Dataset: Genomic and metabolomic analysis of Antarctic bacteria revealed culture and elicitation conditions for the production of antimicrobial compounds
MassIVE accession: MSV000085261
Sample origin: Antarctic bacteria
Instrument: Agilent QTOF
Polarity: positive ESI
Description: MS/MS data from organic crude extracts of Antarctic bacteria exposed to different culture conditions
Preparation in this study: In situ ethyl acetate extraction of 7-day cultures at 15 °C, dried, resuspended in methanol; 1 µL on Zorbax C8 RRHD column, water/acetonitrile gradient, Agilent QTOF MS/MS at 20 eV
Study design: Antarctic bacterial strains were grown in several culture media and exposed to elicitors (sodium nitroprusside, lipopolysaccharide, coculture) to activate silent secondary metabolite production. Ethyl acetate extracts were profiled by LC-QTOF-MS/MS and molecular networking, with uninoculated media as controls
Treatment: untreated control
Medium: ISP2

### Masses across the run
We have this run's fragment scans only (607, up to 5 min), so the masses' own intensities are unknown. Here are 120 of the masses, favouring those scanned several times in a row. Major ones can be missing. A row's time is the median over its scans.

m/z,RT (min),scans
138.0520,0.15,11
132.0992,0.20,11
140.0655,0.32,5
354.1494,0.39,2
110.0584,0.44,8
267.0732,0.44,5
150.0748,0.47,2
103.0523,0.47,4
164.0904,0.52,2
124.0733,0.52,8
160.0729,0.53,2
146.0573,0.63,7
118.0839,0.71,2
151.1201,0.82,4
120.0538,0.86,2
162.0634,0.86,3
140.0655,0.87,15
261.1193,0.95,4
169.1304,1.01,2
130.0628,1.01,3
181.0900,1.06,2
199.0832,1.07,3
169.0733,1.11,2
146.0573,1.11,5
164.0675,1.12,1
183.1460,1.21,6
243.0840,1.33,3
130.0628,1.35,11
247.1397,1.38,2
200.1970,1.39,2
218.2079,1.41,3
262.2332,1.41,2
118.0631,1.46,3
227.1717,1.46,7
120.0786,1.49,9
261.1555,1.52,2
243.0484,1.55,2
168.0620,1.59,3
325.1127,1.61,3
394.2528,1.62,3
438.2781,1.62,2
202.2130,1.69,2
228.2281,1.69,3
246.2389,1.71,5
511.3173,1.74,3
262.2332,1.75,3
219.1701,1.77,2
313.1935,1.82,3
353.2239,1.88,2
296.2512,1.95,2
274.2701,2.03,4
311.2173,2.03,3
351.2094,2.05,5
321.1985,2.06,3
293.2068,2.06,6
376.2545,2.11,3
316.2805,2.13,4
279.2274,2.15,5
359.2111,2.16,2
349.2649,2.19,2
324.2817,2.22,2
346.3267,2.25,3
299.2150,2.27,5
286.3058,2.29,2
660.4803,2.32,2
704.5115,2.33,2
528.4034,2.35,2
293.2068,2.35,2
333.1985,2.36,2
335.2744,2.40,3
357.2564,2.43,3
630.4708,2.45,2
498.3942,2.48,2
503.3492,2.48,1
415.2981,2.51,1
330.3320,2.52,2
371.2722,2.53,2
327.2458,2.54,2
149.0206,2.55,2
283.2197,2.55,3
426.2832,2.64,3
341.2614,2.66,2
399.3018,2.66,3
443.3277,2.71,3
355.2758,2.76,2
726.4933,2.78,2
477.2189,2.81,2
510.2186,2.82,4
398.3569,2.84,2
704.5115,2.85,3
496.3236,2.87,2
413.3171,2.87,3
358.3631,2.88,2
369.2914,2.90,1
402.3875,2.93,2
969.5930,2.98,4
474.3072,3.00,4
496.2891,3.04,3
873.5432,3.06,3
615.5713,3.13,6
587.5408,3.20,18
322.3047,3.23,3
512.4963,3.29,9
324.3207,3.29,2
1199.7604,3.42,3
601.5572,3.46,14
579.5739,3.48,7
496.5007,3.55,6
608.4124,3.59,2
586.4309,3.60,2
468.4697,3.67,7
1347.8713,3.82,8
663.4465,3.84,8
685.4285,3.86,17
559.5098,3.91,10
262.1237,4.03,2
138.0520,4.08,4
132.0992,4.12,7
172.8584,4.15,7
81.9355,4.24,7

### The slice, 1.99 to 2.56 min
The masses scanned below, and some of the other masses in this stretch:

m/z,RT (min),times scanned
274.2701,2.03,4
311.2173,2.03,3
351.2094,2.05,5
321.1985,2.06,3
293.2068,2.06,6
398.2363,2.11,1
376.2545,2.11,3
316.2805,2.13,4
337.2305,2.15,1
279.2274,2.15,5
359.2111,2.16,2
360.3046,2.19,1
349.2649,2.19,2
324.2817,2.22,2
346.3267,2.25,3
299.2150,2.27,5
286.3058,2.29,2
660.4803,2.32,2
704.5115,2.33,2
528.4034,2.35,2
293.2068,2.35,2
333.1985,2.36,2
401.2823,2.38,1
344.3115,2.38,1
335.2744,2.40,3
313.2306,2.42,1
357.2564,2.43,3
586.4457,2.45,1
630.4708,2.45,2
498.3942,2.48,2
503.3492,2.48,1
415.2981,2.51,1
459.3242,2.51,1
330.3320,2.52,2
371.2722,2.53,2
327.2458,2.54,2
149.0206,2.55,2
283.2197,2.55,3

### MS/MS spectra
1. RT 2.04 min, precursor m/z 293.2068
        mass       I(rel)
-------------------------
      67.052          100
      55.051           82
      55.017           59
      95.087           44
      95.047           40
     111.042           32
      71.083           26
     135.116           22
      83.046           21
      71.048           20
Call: Tentative composition C18H29O3+. A better scan would help confirm this.

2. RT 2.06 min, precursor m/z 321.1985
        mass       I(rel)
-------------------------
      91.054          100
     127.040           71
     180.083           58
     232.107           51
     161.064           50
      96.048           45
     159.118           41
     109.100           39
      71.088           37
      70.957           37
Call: Low-mass fragments fit 91.054 C7H7+. Possible markers: 91.054 (benzyl or tropylium).

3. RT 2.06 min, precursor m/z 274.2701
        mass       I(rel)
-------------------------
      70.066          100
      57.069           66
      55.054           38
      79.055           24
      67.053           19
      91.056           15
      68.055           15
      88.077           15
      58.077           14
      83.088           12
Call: [M+H]+ of C16H35NO2; a weak lead is Lauryldiethanolamine, CCCCCCCCCCCCN(CCO)CCO or something close to it. A better scan would help confirm this. (p = 0.51)

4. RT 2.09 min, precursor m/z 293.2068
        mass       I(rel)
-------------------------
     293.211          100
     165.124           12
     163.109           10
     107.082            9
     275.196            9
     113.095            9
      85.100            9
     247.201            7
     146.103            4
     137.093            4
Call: Losses from the precursor: H2O to 275.196, CH2O2 to 247.201. Ion formula C18H29O3+; adduct and structure open. A better scan would help confirm this.

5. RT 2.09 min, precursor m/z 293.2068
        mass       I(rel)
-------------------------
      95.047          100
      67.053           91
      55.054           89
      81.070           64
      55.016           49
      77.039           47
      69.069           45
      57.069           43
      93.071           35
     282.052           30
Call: Tentative composition C18H29O3+. A better scan would help confirm this. (p = 0.88)

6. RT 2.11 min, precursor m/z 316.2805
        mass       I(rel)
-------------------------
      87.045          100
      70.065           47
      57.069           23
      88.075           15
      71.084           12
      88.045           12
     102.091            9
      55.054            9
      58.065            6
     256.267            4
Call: Tentative composition C18H38NO3+. A better scan would help confirm this. (p = 0.87)

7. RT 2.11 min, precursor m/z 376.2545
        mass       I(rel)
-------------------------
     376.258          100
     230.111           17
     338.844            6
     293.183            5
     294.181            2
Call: Tentative composition C21H34N3O3+. A better scan would help confirm this.

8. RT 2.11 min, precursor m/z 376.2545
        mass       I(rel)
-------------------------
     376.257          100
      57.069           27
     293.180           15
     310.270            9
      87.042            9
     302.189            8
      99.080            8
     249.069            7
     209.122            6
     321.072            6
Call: Tentative composition C21H34N3O3+. A better scan would help confirm this.

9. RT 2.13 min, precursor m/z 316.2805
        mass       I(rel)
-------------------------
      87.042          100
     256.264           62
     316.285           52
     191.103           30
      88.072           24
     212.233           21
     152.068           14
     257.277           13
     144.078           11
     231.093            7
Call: Ion formula C18H38NO3+; adduct and structure open. A better scan would help confirm this. Much of the strong signal is not assigned to this ion.

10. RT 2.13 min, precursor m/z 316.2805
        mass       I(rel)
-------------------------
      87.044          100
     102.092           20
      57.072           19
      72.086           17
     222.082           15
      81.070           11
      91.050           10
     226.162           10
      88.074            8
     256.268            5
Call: Ion formula C18H38NO3+; adduct and structure open. A better scan would help confirm this. (p = 0.93)

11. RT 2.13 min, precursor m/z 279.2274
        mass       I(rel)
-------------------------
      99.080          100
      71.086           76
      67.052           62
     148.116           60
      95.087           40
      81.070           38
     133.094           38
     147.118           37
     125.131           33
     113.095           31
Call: Low-mass fragments fit 125.131 C9H17+, 71.086 C5H11+.

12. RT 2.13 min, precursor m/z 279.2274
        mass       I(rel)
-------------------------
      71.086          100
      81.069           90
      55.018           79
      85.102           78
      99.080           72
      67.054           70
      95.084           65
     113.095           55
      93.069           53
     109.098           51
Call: Tentative composition C16H32NaO2+. Another ion of the same compound would help confirm this. (p = 0.74)

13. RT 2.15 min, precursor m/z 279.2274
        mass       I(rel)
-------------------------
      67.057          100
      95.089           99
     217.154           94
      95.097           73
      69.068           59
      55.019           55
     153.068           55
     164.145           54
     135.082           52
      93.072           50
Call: Tentative composition C16H32NaO2+. Another ion of the same compound would help confirm this. Much of the strong signal is not assigned to this ion.

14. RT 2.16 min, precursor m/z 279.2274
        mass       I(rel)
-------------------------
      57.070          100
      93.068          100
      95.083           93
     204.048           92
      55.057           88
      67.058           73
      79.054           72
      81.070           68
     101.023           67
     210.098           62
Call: Tentative composition C16H32NaO2+. Another ion of the same compound would help confirm this. Much of the strong signal is not assigned to this ion.

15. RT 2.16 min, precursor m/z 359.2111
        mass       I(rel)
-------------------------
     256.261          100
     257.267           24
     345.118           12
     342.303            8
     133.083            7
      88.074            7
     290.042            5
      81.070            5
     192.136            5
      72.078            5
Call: Tentative composition C21H28FN2O2+. A better scan would help confirm this. Much of the strong signal is not assigned to this ion.

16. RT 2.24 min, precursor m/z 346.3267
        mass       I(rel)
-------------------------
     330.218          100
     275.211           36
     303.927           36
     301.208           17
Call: Tentative composition C20H44NO3+. A better scan would help confirm this.

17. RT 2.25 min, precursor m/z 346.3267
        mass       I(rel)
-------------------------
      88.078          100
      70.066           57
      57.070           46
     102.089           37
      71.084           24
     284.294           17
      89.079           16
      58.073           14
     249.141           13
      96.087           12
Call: Tentative composition C20H44NO3+. A better scan would help confirm this. Much of the strong signal is not assigned to this ion.

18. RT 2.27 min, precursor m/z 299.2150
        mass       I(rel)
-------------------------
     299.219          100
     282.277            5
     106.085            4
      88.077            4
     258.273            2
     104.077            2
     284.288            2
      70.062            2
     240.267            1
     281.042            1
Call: Low-mass fragments fit 106.085 C4H12NO2+.

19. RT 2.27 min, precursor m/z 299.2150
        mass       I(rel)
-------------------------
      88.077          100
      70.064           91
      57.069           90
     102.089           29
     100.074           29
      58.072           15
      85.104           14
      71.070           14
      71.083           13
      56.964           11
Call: Low-mass fragments fit 88.077 C4H10NO+, 70.064 C4H8N+, 57.069 C4H9+. Possible markers: 70.064 (proline immonium).

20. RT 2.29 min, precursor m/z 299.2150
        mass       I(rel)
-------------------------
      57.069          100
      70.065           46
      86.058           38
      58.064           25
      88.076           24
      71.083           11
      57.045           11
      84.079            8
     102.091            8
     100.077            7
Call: Low-mass fragments fit 88.076 C4H10NO+, 70.065 C4H8N+, 58.064 C3H8N+, 57.069 C4H9+, 57.045 C2H5N2+. Possible markers: 70.065 (proline immonium).

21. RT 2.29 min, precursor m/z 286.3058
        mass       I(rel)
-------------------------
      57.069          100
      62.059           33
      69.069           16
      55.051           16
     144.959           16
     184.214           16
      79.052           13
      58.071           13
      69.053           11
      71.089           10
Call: Low-mass fragments fit 69.069 C5H9+, 62.059 C2H8NO+, 57.069 C4H9+.

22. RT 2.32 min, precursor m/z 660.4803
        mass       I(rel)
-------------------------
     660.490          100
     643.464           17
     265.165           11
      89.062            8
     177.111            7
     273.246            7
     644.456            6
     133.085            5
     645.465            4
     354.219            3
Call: Tentative composition C32H70NO12+. A better scan would help confirm this. (p = 0.74)

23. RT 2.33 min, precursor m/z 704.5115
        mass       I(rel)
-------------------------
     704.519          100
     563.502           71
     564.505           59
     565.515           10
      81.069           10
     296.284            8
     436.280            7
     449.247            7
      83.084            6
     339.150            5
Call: Tentative composition C34H74NO13+. A better scan would help confirm this.

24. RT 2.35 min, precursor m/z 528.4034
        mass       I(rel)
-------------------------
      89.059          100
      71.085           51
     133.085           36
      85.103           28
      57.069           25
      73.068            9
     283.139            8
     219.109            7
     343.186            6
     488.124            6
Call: [M+NH4]+ of C26H54O9; a weak lead is CCCCCCCCCCOCCOCCOCCOCCOCCOCCOCCOCCO or something close to it. (p = 0.68) Class: Organooxygen compounds.

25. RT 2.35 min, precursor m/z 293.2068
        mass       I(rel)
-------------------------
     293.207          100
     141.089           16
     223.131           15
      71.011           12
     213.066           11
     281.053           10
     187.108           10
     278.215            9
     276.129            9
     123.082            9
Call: Tentative composition C18H29O3+. A better scan would help confirm this.

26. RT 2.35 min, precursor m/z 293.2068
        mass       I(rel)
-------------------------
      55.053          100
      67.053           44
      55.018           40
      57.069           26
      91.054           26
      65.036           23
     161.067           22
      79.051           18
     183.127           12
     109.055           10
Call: Tentative composition C18H29O3+. A better scan would help confirm this. (p = 0.72)

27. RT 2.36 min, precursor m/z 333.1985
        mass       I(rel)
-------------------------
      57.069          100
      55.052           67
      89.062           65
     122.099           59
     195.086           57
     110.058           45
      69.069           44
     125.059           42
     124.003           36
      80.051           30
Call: Low-mass fragments fit 69.069 C5H9+, 57.069 C4H9+.

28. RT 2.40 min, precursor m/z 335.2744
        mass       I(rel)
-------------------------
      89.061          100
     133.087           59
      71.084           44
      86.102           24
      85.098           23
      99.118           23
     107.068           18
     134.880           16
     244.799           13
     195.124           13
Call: Ion formula C18H39O5+; adduct and structure open. A better scan would help confirm this.

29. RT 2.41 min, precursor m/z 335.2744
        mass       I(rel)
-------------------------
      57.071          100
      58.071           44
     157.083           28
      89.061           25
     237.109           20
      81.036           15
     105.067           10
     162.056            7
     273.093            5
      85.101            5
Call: Ion C18H39O5+, likely [M+H]+ of C18H38O5; structure open. A better scan would help confirm this. (p = 0.91).
Ranked candidates for C18H38O5 [M+H]+:
  42% 2-[2-[2-(2-decoxyethoxy)ethoxy]ethoxy]ethanol, CCCCCCCCCCOCCOCCOCCOCCO
  5% 2-[2-[2-[2-(3-methylnonoxy)ethoxy]ethoxy]ethoxy]ethanol, CCCCCCC(C)CCOCCOCCOCCOCCO
  53% none of these

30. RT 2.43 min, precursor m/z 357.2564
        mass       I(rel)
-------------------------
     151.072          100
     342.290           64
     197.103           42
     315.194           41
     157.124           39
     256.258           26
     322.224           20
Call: Elutes with scan 29, and together they fit one molecule, C18H38O5, as [M+H]+ there and [M+Na]+ here. The ion is then C18H38NaO5+.

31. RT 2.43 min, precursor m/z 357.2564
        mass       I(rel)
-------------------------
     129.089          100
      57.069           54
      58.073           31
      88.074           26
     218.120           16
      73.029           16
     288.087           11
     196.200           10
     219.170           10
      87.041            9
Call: Elutes with scan 29, and the two masses fit one molecule, C18H38O5, as [M+H]+ there and [M+Na]+ here. The ion is then C18H38NaO5+.

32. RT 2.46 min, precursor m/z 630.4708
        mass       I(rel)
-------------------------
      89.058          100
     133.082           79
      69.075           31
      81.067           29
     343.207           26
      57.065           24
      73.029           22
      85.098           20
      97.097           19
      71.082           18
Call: Tentative composition C31H68NO11+. A better scan would help confirm this. Much of the strong signal is not assigned to this ion.

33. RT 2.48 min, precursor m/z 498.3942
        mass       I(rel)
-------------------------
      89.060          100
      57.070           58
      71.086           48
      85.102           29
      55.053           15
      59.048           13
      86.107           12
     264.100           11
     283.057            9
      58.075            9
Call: [M+NH4]+ of C25H52O8; a weak lead is CCCCCCCCCCCOCCOCCOCCOCCOCCOCCOCCO or something close to it. (p = 0.53)

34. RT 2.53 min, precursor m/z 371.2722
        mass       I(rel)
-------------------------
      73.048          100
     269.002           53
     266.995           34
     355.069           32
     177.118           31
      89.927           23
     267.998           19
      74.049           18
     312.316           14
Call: Tentative composition C19H40NaO5+. Another ion of the same compound would help confirm this.

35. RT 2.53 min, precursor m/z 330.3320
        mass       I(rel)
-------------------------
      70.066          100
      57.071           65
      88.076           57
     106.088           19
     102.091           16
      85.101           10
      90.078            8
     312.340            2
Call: [M+H]+ of C20H43NO2; a weak lead is 2-[hexadecyl(2-hydroxyethyl)amino]ethanol, CCCCCCCCCCCCCCCCN(CCO)CCO or something close to it. (p = 0.53)

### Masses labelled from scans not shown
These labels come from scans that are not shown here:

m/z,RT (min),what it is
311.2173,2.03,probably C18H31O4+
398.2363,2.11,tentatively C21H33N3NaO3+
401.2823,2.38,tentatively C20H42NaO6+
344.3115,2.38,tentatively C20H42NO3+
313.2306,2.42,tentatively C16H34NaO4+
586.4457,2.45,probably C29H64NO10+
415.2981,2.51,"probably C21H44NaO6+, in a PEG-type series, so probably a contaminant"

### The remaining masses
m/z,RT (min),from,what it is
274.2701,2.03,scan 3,"tentatively Lauryldiethanolamine or an isomer, C16H35NO2 [M+H]+, usually a lab contaminant"
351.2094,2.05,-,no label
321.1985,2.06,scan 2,no label
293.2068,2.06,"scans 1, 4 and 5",tentatively C18H29O3+
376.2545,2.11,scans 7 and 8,tentatively C21H34N3O3+
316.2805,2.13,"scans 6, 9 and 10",tentatively C18H38NO3+
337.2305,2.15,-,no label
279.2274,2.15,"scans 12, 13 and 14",tentatively C16H32NaO2+
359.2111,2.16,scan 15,tentatively C21H28FN2O2+ (the spectrum may be mixed)
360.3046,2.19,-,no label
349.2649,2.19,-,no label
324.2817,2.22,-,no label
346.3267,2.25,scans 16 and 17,tentatively C20H44NO3+
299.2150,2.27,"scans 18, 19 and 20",no label
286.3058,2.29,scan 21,no label
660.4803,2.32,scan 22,tentatively C32H70NO12+
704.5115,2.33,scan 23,tentatively C34H74NO13+
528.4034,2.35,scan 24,"tentatively CCCCCCCCCCOCCOCCOCCOCCOCCOCCOCCOCCO or an isomer, C26H54O9 [M+NH4]+, usually a lab contaminant"
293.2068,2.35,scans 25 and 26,tentatively C18H29O3+
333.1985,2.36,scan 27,no label
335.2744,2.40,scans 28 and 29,probably C18H38O5 [M+H]+
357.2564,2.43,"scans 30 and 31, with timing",probably [M+Na]+ of the molecule that gives 335.2744 (C18H38O5)
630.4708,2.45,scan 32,tentatively C31H68NO11+ (the spectrum may be mixed)
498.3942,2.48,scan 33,"tentatively CCCCCCCCCCCOCCOCCOCCOCCOCCOCCOCCO or an isomer, C25H52O8 [M+NH4]+, usually a lab contaminant"
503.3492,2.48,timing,"probably [M+Na]+ of the molecule that gives 498.3942 (tentatively CCCCCCCCCCCOCCOCCOCCOCCOCCOCCOCCO or an isomer), usually a lab contaminant"
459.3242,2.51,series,"probably a PEG-type polymer or detergent, in a series with steps of C2H4O"
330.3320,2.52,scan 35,"tentatively 2-[hexadecyl(2-hydroxyethyl)amino]ethanol or an isomer, C20H43NO2 [M+H]+, usually a lab contaminant"
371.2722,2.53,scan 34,"tentatively C19H40NaO5+, in a PEG-type series, so probably a contaminant"
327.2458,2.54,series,"probably a PEG-type polymer or detergent, in a series with steps of C2H4O"
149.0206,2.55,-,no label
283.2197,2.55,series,"probably a PEG-type polymer or detergent, in a series with steps of C2H4O"

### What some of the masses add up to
- At 2.40 min, 2 masses probably come from one molecule, C18H38O5: 335.2744 [M+H]+ and 357.2564 [M+Na]+.
- At 2.48 min, 2 masses probably come from one molecule, tentatively CCCCCCCCCCCOCCOCCOCCOCCOCCOCCOCCO or an isomer (C25H52O8), usually a lab contaminant: 498.3942 [M+NH4]+ and 503.3492 [M+Na]+.